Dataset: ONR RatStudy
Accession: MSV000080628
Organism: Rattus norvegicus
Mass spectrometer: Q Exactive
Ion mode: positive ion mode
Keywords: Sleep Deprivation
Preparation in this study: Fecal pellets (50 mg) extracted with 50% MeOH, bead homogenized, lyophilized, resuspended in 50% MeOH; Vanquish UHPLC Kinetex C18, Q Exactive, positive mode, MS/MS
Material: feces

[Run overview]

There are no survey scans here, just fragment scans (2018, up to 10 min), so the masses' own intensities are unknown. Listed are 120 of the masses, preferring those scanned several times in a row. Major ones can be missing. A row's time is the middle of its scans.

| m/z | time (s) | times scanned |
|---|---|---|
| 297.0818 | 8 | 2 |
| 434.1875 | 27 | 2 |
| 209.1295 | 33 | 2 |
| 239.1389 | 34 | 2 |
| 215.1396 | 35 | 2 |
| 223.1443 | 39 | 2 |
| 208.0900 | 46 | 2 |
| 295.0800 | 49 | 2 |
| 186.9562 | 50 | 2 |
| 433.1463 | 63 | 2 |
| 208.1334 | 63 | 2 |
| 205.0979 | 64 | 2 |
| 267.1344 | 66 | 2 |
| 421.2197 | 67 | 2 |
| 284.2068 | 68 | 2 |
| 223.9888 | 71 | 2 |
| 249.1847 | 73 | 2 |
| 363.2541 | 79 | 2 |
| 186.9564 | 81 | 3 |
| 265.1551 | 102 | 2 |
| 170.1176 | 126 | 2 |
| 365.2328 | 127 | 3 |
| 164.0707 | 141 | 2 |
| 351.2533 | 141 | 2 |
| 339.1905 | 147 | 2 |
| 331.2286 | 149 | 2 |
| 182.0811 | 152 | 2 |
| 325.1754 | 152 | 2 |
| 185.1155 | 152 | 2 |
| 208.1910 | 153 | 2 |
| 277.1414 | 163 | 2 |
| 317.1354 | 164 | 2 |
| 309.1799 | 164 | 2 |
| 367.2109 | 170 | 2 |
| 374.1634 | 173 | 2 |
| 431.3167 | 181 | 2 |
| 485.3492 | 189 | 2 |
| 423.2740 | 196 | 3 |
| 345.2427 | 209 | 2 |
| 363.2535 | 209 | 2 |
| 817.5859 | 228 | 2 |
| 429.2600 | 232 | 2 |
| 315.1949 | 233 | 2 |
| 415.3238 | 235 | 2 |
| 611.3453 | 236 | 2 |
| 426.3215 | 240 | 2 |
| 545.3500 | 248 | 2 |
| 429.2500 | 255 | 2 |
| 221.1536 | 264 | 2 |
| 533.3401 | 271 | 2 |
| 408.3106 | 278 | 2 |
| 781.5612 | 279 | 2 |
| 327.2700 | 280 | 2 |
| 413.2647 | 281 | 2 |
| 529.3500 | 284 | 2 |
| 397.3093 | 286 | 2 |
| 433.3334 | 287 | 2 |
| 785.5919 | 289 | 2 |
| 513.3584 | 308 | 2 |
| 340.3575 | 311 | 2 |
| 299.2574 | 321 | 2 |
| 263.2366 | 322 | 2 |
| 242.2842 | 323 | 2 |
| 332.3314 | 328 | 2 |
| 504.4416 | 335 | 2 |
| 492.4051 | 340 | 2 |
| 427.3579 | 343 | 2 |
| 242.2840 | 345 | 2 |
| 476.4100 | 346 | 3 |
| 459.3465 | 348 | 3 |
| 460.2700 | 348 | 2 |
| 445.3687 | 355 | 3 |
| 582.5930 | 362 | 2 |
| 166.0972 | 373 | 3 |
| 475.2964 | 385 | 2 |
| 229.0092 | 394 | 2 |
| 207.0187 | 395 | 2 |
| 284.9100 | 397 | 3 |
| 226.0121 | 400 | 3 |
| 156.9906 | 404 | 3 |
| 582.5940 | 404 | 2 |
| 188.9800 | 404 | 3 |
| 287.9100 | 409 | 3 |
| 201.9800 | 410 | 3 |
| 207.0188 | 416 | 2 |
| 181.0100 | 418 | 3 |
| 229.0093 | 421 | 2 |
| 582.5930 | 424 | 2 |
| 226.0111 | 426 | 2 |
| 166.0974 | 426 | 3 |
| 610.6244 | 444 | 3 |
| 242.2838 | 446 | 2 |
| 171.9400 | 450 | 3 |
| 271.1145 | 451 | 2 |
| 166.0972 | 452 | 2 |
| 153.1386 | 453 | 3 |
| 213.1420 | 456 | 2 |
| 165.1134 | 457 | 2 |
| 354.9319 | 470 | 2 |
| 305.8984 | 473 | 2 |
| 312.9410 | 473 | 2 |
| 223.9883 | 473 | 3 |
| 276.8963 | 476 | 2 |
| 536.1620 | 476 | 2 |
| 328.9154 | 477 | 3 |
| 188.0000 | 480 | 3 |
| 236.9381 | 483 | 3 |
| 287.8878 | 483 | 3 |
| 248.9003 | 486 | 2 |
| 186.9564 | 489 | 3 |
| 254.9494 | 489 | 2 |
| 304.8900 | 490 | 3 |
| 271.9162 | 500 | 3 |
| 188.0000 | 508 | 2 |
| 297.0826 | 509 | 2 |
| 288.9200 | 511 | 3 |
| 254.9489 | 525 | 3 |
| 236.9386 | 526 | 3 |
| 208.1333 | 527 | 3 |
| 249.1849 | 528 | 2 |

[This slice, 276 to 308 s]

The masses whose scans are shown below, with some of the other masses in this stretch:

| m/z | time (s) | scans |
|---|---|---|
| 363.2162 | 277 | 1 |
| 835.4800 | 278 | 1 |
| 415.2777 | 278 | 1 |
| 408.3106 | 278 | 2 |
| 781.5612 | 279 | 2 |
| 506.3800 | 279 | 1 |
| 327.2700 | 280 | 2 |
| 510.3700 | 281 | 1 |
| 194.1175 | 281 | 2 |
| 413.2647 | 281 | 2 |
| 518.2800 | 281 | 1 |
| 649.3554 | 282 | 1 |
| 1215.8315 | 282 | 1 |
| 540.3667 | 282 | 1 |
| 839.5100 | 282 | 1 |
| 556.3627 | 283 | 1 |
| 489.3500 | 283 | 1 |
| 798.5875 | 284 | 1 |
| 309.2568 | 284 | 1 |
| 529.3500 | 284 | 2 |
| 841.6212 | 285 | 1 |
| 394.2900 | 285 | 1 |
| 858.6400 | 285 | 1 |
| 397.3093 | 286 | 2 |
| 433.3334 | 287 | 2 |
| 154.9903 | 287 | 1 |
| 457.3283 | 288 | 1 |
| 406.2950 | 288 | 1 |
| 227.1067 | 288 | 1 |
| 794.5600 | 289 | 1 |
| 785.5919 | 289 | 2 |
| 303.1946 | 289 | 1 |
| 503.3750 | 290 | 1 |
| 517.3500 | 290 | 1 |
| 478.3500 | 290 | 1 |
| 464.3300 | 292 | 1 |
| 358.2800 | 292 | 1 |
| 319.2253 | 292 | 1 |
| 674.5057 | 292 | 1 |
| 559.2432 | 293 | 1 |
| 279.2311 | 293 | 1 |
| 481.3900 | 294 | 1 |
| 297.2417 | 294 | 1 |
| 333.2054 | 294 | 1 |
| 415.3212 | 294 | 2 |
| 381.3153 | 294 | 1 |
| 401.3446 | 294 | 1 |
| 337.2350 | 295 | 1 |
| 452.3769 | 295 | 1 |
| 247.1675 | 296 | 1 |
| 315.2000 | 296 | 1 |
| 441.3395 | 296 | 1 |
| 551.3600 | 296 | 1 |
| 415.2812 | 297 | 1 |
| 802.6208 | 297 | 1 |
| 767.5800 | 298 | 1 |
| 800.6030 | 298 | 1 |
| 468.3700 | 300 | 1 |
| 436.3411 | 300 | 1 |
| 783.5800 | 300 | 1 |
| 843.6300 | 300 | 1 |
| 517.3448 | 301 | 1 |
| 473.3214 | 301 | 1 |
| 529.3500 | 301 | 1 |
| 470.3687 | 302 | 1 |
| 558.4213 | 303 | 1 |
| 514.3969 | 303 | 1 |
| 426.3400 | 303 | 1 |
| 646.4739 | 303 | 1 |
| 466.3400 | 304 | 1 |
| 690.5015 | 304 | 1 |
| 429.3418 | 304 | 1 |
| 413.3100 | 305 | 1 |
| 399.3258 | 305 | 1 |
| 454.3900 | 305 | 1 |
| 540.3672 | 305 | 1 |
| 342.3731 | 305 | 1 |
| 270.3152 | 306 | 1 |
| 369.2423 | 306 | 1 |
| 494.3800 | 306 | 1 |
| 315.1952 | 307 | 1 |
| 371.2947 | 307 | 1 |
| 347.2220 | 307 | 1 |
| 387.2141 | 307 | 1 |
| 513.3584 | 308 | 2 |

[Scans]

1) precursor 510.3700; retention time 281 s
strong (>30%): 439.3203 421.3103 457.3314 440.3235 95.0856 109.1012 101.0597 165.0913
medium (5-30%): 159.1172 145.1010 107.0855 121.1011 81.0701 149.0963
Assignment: Low-mass fragments fit 159.1172 C12H15+, 145.1010 C11H13+, 121.1011 C9H13+, 109.1012 C8H13+, 107.0855 C8H11+, 95.0856 C7H11+, 81.0701 C6H9+. Candidate ion formulas, none certain: C29H53NO4P+, score 0.14.

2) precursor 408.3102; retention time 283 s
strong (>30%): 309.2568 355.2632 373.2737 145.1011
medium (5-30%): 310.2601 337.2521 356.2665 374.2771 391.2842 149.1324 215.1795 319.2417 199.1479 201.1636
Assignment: [M+NH4]+ of C24H38O4. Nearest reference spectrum 12-Ketolithocholic acid, CC(CCC(=O)O)C1CCC2C3CCC4CC(O)CCC4(C)C3CC(=O)C12C; the fit is partial, so an isomer is as likely. Compound class: Lipids and lipid-like molecules / Steroids and steroid derivatives.
Peak assignments: 391.2842 = C24H39O4+ loss of NH3; 373.2737 = C24H37O3+ loss of H2O + NH3; 355.2632 = C24H35O2+ loss of 2 H2O + NH3; 337.2521 = C24H33O+; 309.2568 = C23H33+; 215.1795 = C16H23+; 201.1636 = C15H21+; 199.1479 = C15H19+; 149.1324 = C11H17+; 145.1011 = C11H13+

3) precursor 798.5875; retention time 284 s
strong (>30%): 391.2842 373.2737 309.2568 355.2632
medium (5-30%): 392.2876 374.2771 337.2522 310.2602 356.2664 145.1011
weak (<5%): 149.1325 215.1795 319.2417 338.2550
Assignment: [2M+NH4]+ of C24H38O4; probably 12-Ketolithocholic acid, CC(CCC(=O)O)C1CCC2C3CCC4CC(O)CCC4(C)C3CC(=O)C12C or a near isomer. Likely class: Steroids and steroid derivatives. This ion alone may not settle the call.
Peak assignments: 391.2842 = C24H39O4+; 373.2737 = C24H37O3+; 355.2632 = C24H35O2+; 337.2522 = C24H33O+; 319.2417 = C24H31+; 309.2568 = C23H33+; 215.1795 = C16H23+; 149.1325 = C11H17+; 145.1011 = C11H13+

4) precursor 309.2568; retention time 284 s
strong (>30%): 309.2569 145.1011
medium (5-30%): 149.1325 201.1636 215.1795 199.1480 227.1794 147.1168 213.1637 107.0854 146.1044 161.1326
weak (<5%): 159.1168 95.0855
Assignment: Ion formula probably C23H33+. May be an in-source fragment.
Peak assignments: 309.2569 = precursor; 227.1794 = C17H23+ loss of C6H10; 215.1795 = C16H23+ loss of C7H10; 213.1637 = C16H21+ loss of C7H12; 201.1636 = C15H21+; 199.1480 = C15H19+; 161.1326 = C12H17+; 159.1168 = C12H15+; 149.1325 = C11H17+; 147.1168 = C11H15+; 145.1011 = C11H13+; 107.0854 = C8H11+; 95.0855 = C7H11+

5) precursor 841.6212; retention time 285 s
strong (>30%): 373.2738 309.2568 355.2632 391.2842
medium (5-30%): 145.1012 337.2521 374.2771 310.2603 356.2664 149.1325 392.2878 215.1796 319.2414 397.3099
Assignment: Low-mass fragments fit 149.1325 C11H17+, 145.1012 C11H13+.

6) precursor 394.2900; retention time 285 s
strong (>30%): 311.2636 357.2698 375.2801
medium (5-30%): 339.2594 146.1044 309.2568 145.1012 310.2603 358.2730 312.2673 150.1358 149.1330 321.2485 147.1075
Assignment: Low-mass fragments fit 149.1330 C11H17+, 145.1012 C11H13+.

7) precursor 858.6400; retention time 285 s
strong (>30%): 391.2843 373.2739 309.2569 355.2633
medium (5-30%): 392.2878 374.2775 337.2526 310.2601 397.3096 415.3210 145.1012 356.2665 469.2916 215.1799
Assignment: Low-mass fragments fit 145.1012 C11H13+.

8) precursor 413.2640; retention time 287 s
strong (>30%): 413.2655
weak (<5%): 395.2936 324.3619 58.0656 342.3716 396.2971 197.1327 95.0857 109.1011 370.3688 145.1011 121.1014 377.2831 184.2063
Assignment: Appears at about the same time as scan 3, and the two masses fit one molecule, C24H38O4, as [2M+NH4]+ there and [M+Na]+ here. The ion is then C24H38NaO4+.
Structure candidates for C24H38O4 [M+Na]+, most likely first: CC(CCC(=O)O)C1CCC2C3CC(=O)C4CC(O)CCC4(C)C3CCC12C 0.06; 3alpha,7beta-Dihydroxy-5beta-chol-22-en-24-oic Acid, CC(C=CC(=O)O)C1CCC2C3C(O)CC4CC(O)CCC4(C)C3CCC12C 0.05; 12alpha-hydroxy-3-oxo-5beta-cholan-24-oate, CC(CCC(=O)O)C1CCC2C3CCC4CC(=O)CCC4(C)C3CC(O)C12C 0.03; not listed 0.86
Peak assignments: 413.2655 = precursor; 197.1327 = C15H17+; 145.1011 = C11H13+; 121.1014 = C9H13+; 109.1011 = C8H13+; 95.0857 = C7H11+

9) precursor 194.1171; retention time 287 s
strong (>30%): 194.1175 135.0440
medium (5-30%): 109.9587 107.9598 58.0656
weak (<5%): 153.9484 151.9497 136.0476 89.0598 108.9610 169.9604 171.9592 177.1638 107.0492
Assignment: Ion C11H16NO2+, likely [M+H]+ of C11H15NO2; structure open.
Peak assignments: 194.1175 = precursor; 135.0440 = C8H7O2+ loss of C3H9N; 107.0492 = C7H7O+ loss of C4H9NO; 58.0656 = C3H8N+

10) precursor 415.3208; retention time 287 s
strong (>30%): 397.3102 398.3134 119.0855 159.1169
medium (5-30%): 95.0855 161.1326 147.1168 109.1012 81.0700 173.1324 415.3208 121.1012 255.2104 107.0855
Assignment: [M+H-2H2O]+ of C27H46O5; probably trihydroxycholestanoic acid, CC(CCCC(C)C1CCC2C3C(O)CC4CC(O)CCC4(C)C3CC(O)C12C)C(=O)O or a near isomer.
Structure candidates for C27H46O5 [M+H-2H2O]+, most likely first: trihydroxycholestanoic acid, CC(CCCC(C)C1CCC2C3C(O)CC4CC(O)CCC4(C)C3CC(O)C12C)C(=O)O 0.21; CC(CCCC(C)C1CC(O)C2C3C(O)CC4CC(O)CCC4(C)C3CCC12C)C(=O)O 0.06; CCC1C(O)C2C(CC(O)C3(C)C(C(C)CC(C)C(=O)O)CCC23)C2(C)CCC(O)CC12 0.04; not listed 0.69
Peak assignments: 415.3208 = precursor; 397.3102 = C27H41O2+ loss of H2O; 255.2104 = C19H27+; 173.1324 = C13H17+; 161.1326 = C12H17+; 159.1169 = C12H15+; 147.1168 = C11H15+; 121.1012 = C9H13+; 119.0855 = C9H11+; 109.1012 = C8H13+; 107.0855 = C8H11+; 95.0855 = C7H11+; 81.0700 = C6H9+

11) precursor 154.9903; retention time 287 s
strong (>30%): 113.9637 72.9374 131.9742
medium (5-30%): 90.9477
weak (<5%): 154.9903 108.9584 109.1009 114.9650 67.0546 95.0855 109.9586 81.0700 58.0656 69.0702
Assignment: Likely inorganic or metal-containing ion.

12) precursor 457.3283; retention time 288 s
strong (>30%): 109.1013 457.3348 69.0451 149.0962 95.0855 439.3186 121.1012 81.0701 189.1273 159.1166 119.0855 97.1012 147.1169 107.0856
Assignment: Ion formula probably C29H45O4+.
Peak assignments: 457.3348 = precursor; 439.3186 = C29H43O3+ loss of H2O; 189.1273 = C13H17O+; 159.1166 = C12H15+; 149.0962 = C10H13O+; 147.1169 = C11H15+; 121.1012 = C9H13+; 119.0855 = C9H11+; 109.1013 = C8H13+; 107.0856 = C8H11+; 97.1012 = C7H13+; 95.0855 = C7H11+; 81.0701 = C6H9+

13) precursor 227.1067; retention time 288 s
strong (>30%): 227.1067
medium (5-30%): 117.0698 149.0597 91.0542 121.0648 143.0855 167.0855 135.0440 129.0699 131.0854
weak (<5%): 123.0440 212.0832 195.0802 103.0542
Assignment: Tentatively Pinosylvin methyl ether, COc1cc(O)cc(C=Cc2ccccc2)c1 (C15H14O2, [M+H]+). Likely class: Stilbenes.
Structure candidates for C15H14O2 [M+H]+, most likely first: Pinosylvin methyl ether, COc1cc(O)cc(C=Cc2ccccc2)c1 0.65; C=C1C(OC)=CC(=O)C1C=Cc1ccccc1 0.04; 5-methoxy-2-[(E)-2-phenylethenyl]phenol, COc1ccc(C=Cc2ccccc2)c(O)c1 0.03; not listed 0.28
Peak assignments: 227.1067 = precursor; 212.0832 = C14H12O2+•; 195.0802 = C14H11O+ loss of CH4O; 167.0855 = C13H11+ loss of C2H4O2; 149.0597 = C9H9O2+ loss of C6H6; 143.0855 = C11H11+ loss of C4H4O2; 135.0440 = C8H7O2+ loss of C7H8; 131.0854 = C10H11+ loss of C5H4O2; 129.0699 = C10H9+ loss of C5H6O2; 123.0440 = C7H7O2+; 121.0648 = C8H9O+; 117.0698 = C9H9+; 103.0542 = C8H7+; 91.0542 = C7H7+

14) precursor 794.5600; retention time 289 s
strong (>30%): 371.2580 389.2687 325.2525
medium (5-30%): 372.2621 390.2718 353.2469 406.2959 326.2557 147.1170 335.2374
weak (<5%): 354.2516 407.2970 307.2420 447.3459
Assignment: Tentatively 3,12-Diketocholanic acid, CC(CCC(=O)O)C1CCC2C3CCC4CC(=O)CCC4(C)C3CC(=O)C12C (C24H36O4, [2M+NH4]+). Likely class: Steroids and steroid derivatives. This ion alone may not settle the call.
Peak assignments: 406.2959 = C24H40NO4+; 389.2687 = C24H37O4+; 371.2580 = C24H35O3+; 353.2469 = C24H33O2+; 335.2374 = C24H31O+; 325.2525 = C23H33O+; 147.1170 = C11H15+

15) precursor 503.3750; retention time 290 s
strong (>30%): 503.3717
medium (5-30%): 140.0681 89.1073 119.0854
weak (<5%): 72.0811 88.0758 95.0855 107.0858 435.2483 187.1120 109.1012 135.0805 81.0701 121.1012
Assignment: Ion formula probably C31H51O5+. A better scan would help confirm this.

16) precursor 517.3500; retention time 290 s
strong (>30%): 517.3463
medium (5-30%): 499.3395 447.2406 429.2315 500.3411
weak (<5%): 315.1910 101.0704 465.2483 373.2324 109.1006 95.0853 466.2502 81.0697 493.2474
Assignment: Ion formula probably C29H50NaO6+.

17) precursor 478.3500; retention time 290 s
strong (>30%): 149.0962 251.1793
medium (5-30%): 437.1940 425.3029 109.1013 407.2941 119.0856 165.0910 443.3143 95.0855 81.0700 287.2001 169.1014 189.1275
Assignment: Ion formula probably C28H48NO5+. This ion alone may not settle the call.
Peak assignments: 443.3143 = C28H43O4+ loss of H2O + NH3; 425.3029 = C28H41O3+ loss of 2 H2O + NH3; 407.2941 = C28H39O2+; 287.2001 = C19H27O2+; 251.1793 = C19H23+; 189.1275 = C13H17O+; 169.1014 = C13H13+; 165.0910 = C10H13O2+; 149.0962 = C10H13O+; 119.0856 = C9H11+; 109.1013 = C8H13+; 95.0855 = C7H11+; 81.0700 = C6H9+

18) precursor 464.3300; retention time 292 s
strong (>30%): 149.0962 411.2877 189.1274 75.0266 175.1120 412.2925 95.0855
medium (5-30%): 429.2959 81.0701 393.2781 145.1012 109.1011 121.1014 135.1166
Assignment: Low-mass fragments fit 145.1012 C11H13+, 135.1166 C10H15+, 121.1014 C9H13+, 109.1011 C8H13+, 95.0855 C7H11+, 81.0701 C6H9+.

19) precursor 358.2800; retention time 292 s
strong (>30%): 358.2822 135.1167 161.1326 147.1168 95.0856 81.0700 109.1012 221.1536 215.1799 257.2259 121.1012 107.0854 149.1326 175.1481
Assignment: Low-mass fragments fit 149.1326 C11H17+, 147.1168 C11H15+, 135.1167 C10H15+, 121.1012 C9H13+, 109.1012 C8H13+, 107.0854 C8H11+, 95.0856 C7H11+, 81.0700 C6H9+.

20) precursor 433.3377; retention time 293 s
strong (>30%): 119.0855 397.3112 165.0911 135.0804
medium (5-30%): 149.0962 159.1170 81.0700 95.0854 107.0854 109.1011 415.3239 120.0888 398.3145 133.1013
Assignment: Low-mass fragments fit 159.1170 C12H15+, 133.1013 C10H13+, 119.0855 C9H11+, 109.1011 C8H13+, 107.0854 C8H11+, 95.0854 C7H11+, 81.0700 C6H9+.

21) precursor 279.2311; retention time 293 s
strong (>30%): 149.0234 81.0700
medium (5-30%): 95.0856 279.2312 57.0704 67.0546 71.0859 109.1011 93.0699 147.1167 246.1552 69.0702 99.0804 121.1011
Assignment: Ion formula C18H31O2+; adduct and structure open. Likely class: Fatty Acyls.
Peak assignments: 279.2312 = precursor; 147.1167 = C11H15+; 121.1011 = C9H13+; 109.1011 = C8H13+; 99.0804 = C6H11O+; 95.0856 = C7H11+; 93.0699 = C7H9+; 81.0700 = C6H9+; 71.0859 = C5H11+; 69.0702 = C5H9+; 67.0546 = C5H7+; 57.0704 = C4H9+

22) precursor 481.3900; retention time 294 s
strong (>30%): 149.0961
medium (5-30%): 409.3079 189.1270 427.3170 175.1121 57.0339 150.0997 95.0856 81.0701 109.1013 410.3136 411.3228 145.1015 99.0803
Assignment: Ion formula probably C29H53O5+. This ion alone may not settle the call.
Peak assignments: 411.3228 = C28H43O2+; 189.1270 = C13H17O+; 175.1121 = C12H15O+; 149.0961 = C10H13O+; 145.1015 = C11H13+; 109.1013 = C8H13+; 99.0803 = C6H11O+; 95.0856 = C7H11+; 81.0701 = C6H9+; 57.0339 = C3H5O+

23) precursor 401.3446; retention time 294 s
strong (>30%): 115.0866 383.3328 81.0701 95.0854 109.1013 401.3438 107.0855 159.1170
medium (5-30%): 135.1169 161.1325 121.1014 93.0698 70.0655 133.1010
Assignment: Losses from the precursor: H2O to 383.3328. Low-mass fragments fit 161.1325 C12H17+, 159.1170 C12H15+, 135.1169 C10H15+, 133.1010 C10H13+, 121.1014 C9H13+, 115.0866 C5H11N2O+, 109.1013 C8H13+, 107.0855 C8H11+, 95.0854 C7H11+, 93.0698 C7H9+, 81.0701 C6H9+, 70.0655 C4H8N+. Often a marker: 70.0655 (proline immonium); isomers are possible.

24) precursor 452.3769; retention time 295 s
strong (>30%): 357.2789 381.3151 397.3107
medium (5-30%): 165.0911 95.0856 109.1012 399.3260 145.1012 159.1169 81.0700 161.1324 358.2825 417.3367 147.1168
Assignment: Ion formula probably C27H50NO4+. A better scan would help confirm this.
Structure candidates for C27H46O4 [M+NH4]+, most likely first: 3alpha,7alpha,12alpha-trihydroxy-5beta-cholestan-26-al, CC(C=O)CCCC(C)C1CCC2C3C(O)CC4CC(O)CCC4(C)C3CC(O)C12C 0.07; 5-Cholestene-3beta,7alpha,12alpha,25-tetrol, CC(CCCC(C)(C)O)C1CCC2C3C(O)C=C4CC(O)CCC4(C)C3CC(O)C12C 0.03; not listed 0.90
Peak assignments: 417.3367 = C27H45O3+ loss of H2O + NH3; 399.3260 = C27H43O2+ loss of 2 H2O + NH3; 381.3151 = C27H41O+; 357.2789 = C24H37O2+; 165.0911 = C10H13O2+; 161.1324 = C12H17+; 159.1169 = C12H15+; 147.1168 = C11H15+; 145.1012 = C11H13+; 109.1012 = C8H13+; 95.0856 = C7H11+; 81.0700 = C6H9+

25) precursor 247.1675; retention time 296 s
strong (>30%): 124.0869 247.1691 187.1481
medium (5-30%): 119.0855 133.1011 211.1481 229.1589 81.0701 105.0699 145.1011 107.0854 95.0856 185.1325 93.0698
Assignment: Ion formula C16H23O2+; adduct and structure open. May be an in-source fragment.
Peak assignments: 247.1691 = precursor; 229.1589 = C16H21O+ loss of H2O; 211.1481 = C16H19+ loss of 2 H2O; 187.1481 = C14H19+ loss of C2H4O2; 185.1325 = C14H17+ loss of C2H6O2; 145.1011 = C11H13+; 133.1011 = C10H13+; 119.0855 = C9H11+; 107.0854 = C8H11+; 105.0699 = C8H9+; 95.0856 = C7H11+; 93.0698 = C7H9+; 81.0701 = C6H9+

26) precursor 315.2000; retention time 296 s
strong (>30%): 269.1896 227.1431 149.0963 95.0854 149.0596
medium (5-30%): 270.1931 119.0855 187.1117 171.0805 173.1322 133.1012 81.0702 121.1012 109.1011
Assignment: Low-mass fragments fit 121.1012 C9H13+, 109.1011 C8H13+, 95.0854 C7H11+, 81.0702 C6H9+.

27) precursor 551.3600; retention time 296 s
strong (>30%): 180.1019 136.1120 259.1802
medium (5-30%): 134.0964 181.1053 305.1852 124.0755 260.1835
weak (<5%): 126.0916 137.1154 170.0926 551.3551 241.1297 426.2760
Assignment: Low-mass fragments fit 136.1120 C9H14N+, 134.0964 C9H12N+.

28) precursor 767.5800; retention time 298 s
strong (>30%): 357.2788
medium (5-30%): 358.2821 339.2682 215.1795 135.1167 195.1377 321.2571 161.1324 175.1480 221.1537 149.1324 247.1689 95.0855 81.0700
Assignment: Tentatively CC(CCC(=O)OC1CCC2(C)C(CCC3C2CC(O)C2(C)C(C(C)CCC(=O)O)CCC32)C1)C1CCC2C3CCC4CC(O)CCC4(C)C3CC(O)C12C or a related isomer (C48H78O7, [M+H]+). Likely class: Steroids and steroid derivatives.
Peak assignments: 357.2788 = C24H37O2+; 339.2682 = C24H35O+; 321.2571 = C24H33+; 247.1689 = C16H23O2+; 221.1537 = C14H21O2+; 215.1795 = C16H23+; 195.1377 = C12H19O2+; 175.1480 = C13H19+; 161.1324 = C12H17+; 149.1324 = C11H17+; 135.1167 = C10H15+; 95.0855 = C7H11+; 81.0700 = C6H9+

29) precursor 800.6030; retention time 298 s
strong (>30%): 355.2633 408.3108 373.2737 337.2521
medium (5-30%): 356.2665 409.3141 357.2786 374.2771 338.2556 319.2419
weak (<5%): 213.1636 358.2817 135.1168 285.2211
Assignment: Ion formula probably C48H82NO8+. This ion alone may not settle the call.
Peak assignments: 408.3108 = C24H42NO4+; 373.2737 = C24H37O3+; 357.2786 = C24H37O2+; 355.2633 = C24H35O2+; 337.2521 = C24H33O+; 319.2419 = C24H31+; 213.1636 = C16H21+

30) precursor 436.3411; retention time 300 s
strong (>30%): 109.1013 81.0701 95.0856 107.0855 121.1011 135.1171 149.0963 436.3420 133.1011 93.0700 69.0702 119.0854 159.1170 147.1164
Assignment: Candidate ion formulas, none certain: C26H46NO4+, score 0.78. Top candidate: [M+H]+ of C26H45NO4. If C26H46NO4+: fragment formulas: 159.1170 C12H15+, 149.0963 C10H13O+, 147.1164 C11H15+, 135.1171 C10H15+, 133.1011 C10H13+, 121.1011 C9H13+, 119.0854 C9H11+, 109.1013 C8H13+, 107.0855 C8H11+, 95.0856 C7H11+, 93.0700 C7H9+, 81.0701 C6H9+, 69.0702 C5H9+.

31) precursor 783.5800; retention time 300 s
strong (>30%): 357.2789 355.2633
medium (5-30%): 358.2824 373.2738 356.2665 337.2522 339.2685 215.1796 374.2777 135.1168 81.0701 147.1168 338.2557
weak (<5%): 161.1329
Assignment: Tentatively CC(CCC(=O)O)C1CCC2C3C(O)CC4CC(OC(=O)CCC(C)C5CCC6C7C(O)CC8CC(O)CCC8(C)C7CC(O)C56C)CCC4(C)C3CCC12C or a related isomer (C48H78O8, [M+H]+).
Structure candidates for C48H78O8 [M+H]+, most likely first: CC(CCC(=O)O)C1CCC2C3C(O)CC4CC(OC(=O)CCC(C)C5CCC6C7C(O)CC8CC(O)CCC8(C)C7CC(O)C56C)CCC4(C)C3CCC12C 0.38; CC(CCC(=O)OC1CCC2(C)C(C1)CC(O)C1C2CC(O)C2(C)C(C(C)CCC(=O)O)CCC12)C1CCC2C3CCC4CC(O)CCC4(C)C3CC(O)C12C 0.10; CC(CCC(=O)OC1CCC2(C)C(C1)CC(O)C1C2CC(O)C2(C)C(C(C)CCC(=O)O)CCC12)C1CCC2C3C(O)CC4CC(O)CCC4(C)C3CCC12C 0.07; not listed 0.45
Peak assignments: 373.2738 = C24H37O3+; 357.2789 = C24H37O2+; 355.2633 = C24H35O2+; 339.2685 = C24H35O+; 337.2522 = C24H33O+; 215.1796 = C16H23+; 161.1329 = C12H17+; 147.1168 = C11H15+; 135.1168 = C10H15+; 81.0701 = C6H9+

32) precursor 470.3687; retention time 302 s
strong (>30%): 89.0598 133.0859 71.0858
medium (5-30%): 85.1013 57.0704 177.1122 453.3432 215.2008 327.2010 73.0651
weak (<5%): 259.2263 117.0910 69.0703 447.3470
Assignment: Tentatively CCCCCCCCCOCCOCCOCCOCCOCCOCCOCCO or a related isomer (C23H48O8, [M+NH4]+).
Structure candidates for C23H48O8 [M+NH4]+, most likely first: CCCCCCCCCOCCOCCOCCOCCOCCOCCOCCO 0.41; CCC(C)CCCCCOCCOCCOCCOCCOCCOCCOCCO (in silico) 0.03; CC(C)CCCCCCOCCOCCOCCOCCOCCOCCOCCO (in silico) 0.03; not listed 0.53
Peak assignments: 453.3432 = C23H49O8+ loss of NH3; 327.2010 = C14H31O8+; 215.2008 = C13H27O2+; 177.1122 = C8H17O4+; 133.0859 = C6H13O3+; 117.0910 = C6H13O2+; 89.0598 = C4H9O2+; 85.1013 = C6H13+; 73.0651 = C4H9O+; 71.0858 = C5H11+; 57.0704 = C4H9+

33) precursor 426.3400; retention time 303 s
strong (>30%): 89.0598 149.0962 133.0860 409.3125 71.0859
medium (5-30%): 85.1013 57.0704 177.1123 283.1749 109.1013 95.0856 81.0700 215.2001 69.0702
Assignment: Ion C21H48NO7+, likely [M+NH4]+ of C21H44O7; structure open. Likely class: Organooxygen compounds.
Peak assignments: 283.1749 = C12H27O7+; 215.2001 = C13H27O2+; 177.1123 = C8H17O4+; 149.0962 = C10H13O+; 133.0860 = C6H13O3+; 109.1013 = C8H13+; 95.0856 = C7H11+; 89.0598 = C4H9O2+; 85.1013 = C6H13+; 81.0700 = C6H9+; 71.0859 = C5H11+; 69.0702 = C5H9+; 57.0704 = C4H9+

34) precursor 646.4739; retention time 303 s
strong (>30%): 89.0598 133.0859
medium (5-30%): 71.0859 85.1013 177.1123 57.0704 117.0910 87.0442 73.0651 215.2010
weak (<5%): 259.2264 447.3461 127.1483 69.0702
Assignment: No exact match. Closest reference: Polidocanol, CCCCCCCCCCCCOCCOCCOCCOCCOCCOCCOCCOCCOCCO ([M+NH4]+ 600.4681), shifted by +46.0055 (+CH2O2). Likely C31H64O12, observed as [M+NH4]+. The link is tentative.
Peak assignments: 259.2264 = C15H31O3+; 215.2010 = C13H27O2+; 177.1123 = C8H17O4+; 133.0859 = C6H13O3+; 127.1483 = C9H19+; 117.0910 = C6H13O2+; 89.0598 = C4H9O2+; 87.0442 = C4H7O2+; 85.1013 = C6H13+; 73.0651 = C4H9O+; 71.0859 = C5H11+; 69.0702 = C5H9+; 57.0704 = C4H9+

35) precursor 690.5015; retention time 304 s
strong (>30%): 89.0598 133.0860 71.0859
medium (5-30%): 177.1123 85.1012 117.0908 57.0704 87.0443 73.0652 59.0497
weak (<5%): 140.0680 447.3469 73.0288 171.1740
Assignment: Tentatively CCCCCCCCCOCCOCCOCCOCCOCCOCCOCCOCCOCCOCCOCCOCCO (C33H68O13, [M+NH4]+).
Structure candidates for C33H68O13 [M+NH4]+, most likely first: CCCCCCCCCOCCOCCOCCOCCOCCOCCOCCOCCOCCOCCOCCOCCO 0.52; not listed 0.48
Peak assignments: 177.1123 = C8H17O4+; 133.0860 = C6H13O3+; 117.0908 = C6H13O2+; 89.0598 = C4H9O2+; 87.0443 = C4H7O2+; 85.1012 = C6H13+; 73.0652 = C4H9O+; 71.0859 = C5H11+; 59.0497 = C3H7O+; 57.0704 = C4H9+

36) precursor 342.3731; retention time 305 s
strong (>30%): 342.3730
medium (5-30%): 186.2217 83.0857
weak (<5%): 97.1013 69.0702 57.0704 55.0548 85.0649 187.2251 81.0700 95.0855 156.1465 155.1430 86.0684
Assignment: Ion formula C22H48NO+; adduct and structure open.
Peak assignments: 342.3730 = precursor; 186.2217 = C12H28N+; 155.1430 = C10H19O+; 97.1013 = C7H13+; 95.0855 = C7H11+; 85.0649 = C5H9O+; 83.0857 = C6H11+; 81.0700 = C6H9+; 69.0702 = C5H9+; 57.0704 = C4H9+; 55.0548 = C4H7+

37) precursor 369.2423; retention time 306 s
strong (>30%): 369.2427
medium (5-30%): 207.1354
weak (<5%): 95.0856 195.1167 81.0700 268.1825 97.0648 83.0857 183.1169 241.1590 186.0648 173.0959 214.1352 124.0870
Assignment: Ion formula probably C24H33O3+.
Peak assignments: 369.2427 = precursor; 268.1825 = C19H24O+•; 241.1590 = C17H21O+; 214.1352 = C15H18O+•; 195.1167 = C15H15+; 183.1169 = C14H15+; 173.0959 = C12H13O+; 97.0648 = C6H9O+; 95.0856 = C7H11+; 83.0857 = C6H11+; 81.0700 = C6H9+

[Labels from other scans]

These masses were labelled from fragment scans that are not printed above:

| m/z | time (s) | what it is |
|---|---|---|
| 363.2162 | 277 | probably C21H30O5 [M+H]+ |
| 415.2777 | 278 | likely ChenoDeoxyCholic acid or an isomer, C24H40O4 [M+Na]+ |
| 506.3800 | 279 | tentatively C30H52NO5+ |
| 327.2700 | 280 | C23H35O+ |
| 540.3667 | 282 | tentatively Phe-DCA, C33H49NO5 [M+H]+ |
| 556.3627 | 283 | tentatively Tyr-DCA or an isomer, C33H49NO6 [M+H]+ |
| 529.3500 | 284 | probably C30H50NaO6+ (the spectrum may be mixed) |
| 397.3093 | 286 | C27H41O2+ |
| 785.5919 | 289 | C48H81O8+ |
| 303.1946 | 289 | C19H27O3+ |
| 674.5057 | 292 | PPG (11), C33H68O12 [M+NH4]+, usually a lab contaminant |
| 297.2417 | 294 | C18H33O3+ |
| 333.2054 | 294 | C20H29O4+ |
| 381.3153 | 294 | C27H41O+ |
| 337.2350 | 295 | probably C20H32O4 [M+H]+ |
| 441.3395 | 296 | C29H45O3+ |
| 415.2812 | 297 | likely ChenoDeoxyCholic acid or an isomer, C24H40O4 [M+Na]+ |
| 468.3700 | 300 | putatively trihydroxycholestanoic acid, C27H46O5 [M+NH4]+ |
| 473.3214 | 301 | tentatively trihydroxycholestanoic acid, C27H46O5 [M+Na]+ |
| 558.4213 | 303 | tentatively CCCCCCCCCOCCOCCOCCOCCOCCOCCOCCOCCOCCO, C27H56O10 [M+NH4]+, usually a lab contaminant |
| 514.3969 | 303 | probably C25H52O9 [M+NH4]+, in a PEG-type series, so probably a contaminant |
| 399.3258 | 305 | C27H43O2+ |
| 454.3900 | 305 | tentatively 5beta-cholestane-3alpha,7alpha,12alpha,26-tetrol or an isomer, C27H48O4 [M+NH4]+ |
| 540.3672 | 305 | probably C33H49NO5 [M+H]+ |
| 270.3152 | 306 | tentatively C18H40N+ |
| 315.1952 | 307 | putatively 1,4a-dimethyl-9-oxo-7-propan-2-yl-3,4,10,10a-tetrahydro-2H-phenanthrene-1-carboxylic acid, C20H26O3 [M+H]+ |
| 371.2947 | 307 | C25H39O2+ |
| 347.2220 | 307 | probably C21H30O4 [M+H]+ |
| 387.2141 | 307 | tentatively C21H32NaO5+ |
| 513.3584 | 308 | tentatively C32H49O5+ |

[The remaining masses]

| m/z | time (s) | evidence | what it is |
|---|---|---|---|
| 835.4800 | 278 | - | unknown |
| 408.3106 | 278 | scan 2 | tentatively 12-Ketolithocholic acid or an isomer, C24H38O4 [M+NH4]+ |
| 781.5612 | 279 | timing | probably [2M+H]+ of the molecule that gives 798.5875 (likely 12-Ketolithocholic acid or an isomer) |
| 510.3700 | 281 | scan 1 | unknown |
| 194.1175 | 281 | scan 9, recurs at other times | probably C11H15NO2 [M+H]+ (perhaps background, or a peak's tail) |
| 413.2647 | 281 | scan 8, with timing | probably [M+Na]+ of the molecule that gives 798.5875 (likely 12-Ketolithocholic acid or an isomer) |
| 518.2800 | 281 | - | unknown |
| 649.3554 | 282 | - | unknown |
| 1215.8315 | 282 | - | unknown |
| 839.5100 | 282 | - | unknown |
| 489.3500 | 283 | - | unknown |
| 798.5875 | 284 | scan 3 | likely 12-Ketolithocholic acid or an isomer, C24H38O4 [2M+NH4]+ |
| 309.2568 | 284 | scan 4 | tentatively C23H33+ |
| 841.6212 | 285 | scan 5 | unknown |
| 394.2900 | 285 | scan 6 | unknown |
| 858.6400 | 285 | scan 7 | unknown |
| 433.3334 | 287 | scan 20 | unknown |
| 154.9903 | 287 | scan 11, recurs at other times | probably an inorganic or metal-containing ion (perhaps background, or a peak's tail) |
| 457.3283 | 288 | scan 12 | tentatively C29H45O4+ |
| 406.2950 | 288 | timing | probably [M+NH4]+ of the molecule that gives 794.5600 (tentatively 3,12-Diketocholanic acid) |
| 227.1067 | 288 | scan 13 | tentatively Pinosylvin methyl ether, C15H14O2 [M+H]+ |
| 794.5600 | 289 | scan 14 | tentatively 3,12-Diketocholanic acid, C24H36O4 [2M+NH4]+ |
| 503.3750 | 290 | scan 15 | tentatively C31H51O5+ |
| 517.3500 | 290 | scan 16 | tentatively C29H50NaO6+ |
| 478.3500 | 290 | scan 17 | tentatively C28H48NO5+ |
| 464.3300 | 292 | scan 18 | unknown |
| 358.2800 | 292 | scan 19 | unknown |
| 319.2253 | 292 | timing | probably [M+H-H2O]+ of the molecule that gives 337.2350 (C20H32O4) |
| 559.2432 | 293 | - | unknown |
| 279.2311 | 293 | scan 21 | C18H31O2+ |
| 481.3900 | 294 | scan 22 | tentatively C29H53O5+ |
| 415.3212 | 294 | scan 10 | likely trihydroxycholestanoic acid or an isomer, C27H46O5 [M+H-2H2O]+ |
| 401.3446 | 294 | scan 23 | unknown |
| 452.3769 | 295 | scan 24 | tentatively C27H50NO4+ |
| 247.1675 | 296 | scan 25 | C16H23O2+ |
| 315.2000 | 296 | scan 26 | unknown |
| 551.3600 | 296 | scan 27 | unknown |
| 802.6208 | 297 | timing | probably [2M+NH4]+ of the molecule that gives 415.2812 (likely ChenoDeoxyCholic acid or an isomer) |
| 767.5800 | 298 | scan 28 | tentatively CC(CCC(=O)OC1CCC2(C)C(CCC3C2CC(O)C2(C)C(C(C)CCC(=O)O)CCC32)C1)C1CCC2C3CCC4CC(O)CCC4(C)C3CC(O)C12C or an isomer, C48H78O7 [M+H]+ |
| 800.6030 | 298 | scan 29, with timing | probably [M+NH4]+ of the molecule that gives 783.5800 (C48H78O8) |
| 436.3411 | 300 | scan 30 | unknown |
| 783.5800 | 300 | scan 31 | tentatively CC(CCC(=O)O)C1CCC2C3C(O)CC4CC(OC(=O)CCC(C)C5CCC6C7C(O)CC8CC(O)CCC8(C)C7CC(O)C56C)CCC4(C)C3CCC12C or an isomer, C48H78O8 [M+H]+ |
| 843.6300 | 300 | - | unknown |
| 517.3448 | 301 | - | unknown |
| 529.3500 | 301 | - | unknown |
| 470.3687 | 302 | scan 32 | tentatively CCCCCCCCCOCCOCCOCCOCCOCCOCCOCCO or an isomer, C23H48O8 [M+NH4]+, usually a lab contaminant |
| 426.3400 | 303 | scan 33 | probably C21H44O7 [M+NH4]+, in a PEG-type series, so probably a contaminant |
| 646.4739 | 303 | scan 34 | probably C31H64O12 [M+NH4]+, in a PEG-type series, so probably a contaminant |
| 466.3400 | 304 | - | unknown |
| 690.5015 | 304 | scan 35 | tentatively CCCCCCCCCOCCOCCOCCOCCOCCOCCOCCOCCOCCOCCOCCOCCO, C33H68O13 [M+NH4]+, usually a lab contaminant |
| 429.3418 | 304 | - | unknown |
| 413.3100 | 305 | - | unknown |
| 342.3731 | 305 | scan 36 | C22H48NO+ |
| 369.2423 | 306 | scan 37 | tentatively C24H33O3+ |
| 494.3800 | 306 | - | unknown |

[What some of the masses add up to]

- At 284 s, 3 masses probably come from one molecule, likely 12-Ketolithocholic acid or an isomer (C24H38O4): 798.5875 [2M+NH4]+, 413.2647 [M+Na]+ and 781.5612 [2M+H]+.
- At 289 s, 2 masses probably come from one molecule, tentatively 3,12-Diketocholanic acid (C24H36O4): 794.5600 [2M+NH4]+ and 406.2950 [M+NH4]+.
- At 295 s, 2 masses probably come from one molecule, C20H32O4: 337.2350 [M+H]+ and 319.2253 [M+H-H2O]+.
- At 297 s, 2 masses probably come from one molecule, likely ChenoDeoxyCholic acid or an isomer (C24H40O4): 415.2812 [M+Na]+ and 802.6208 [2M+NH4]+.
- At 300 s, 2 masses probably come from one molecule, tentatively CC(CCC(=O)O)C1CCC2C3C(O)CC4CC(OC(=O)CCC(C)C5CCC6C7C(O)CC8CC(O)CCC8(C)C7CC(O)C56C)CCC4(C)C3CCC12C or an isomer (C48H78O8): 783.5800 [M+H]+ and 800.6030 [M+NH4]+.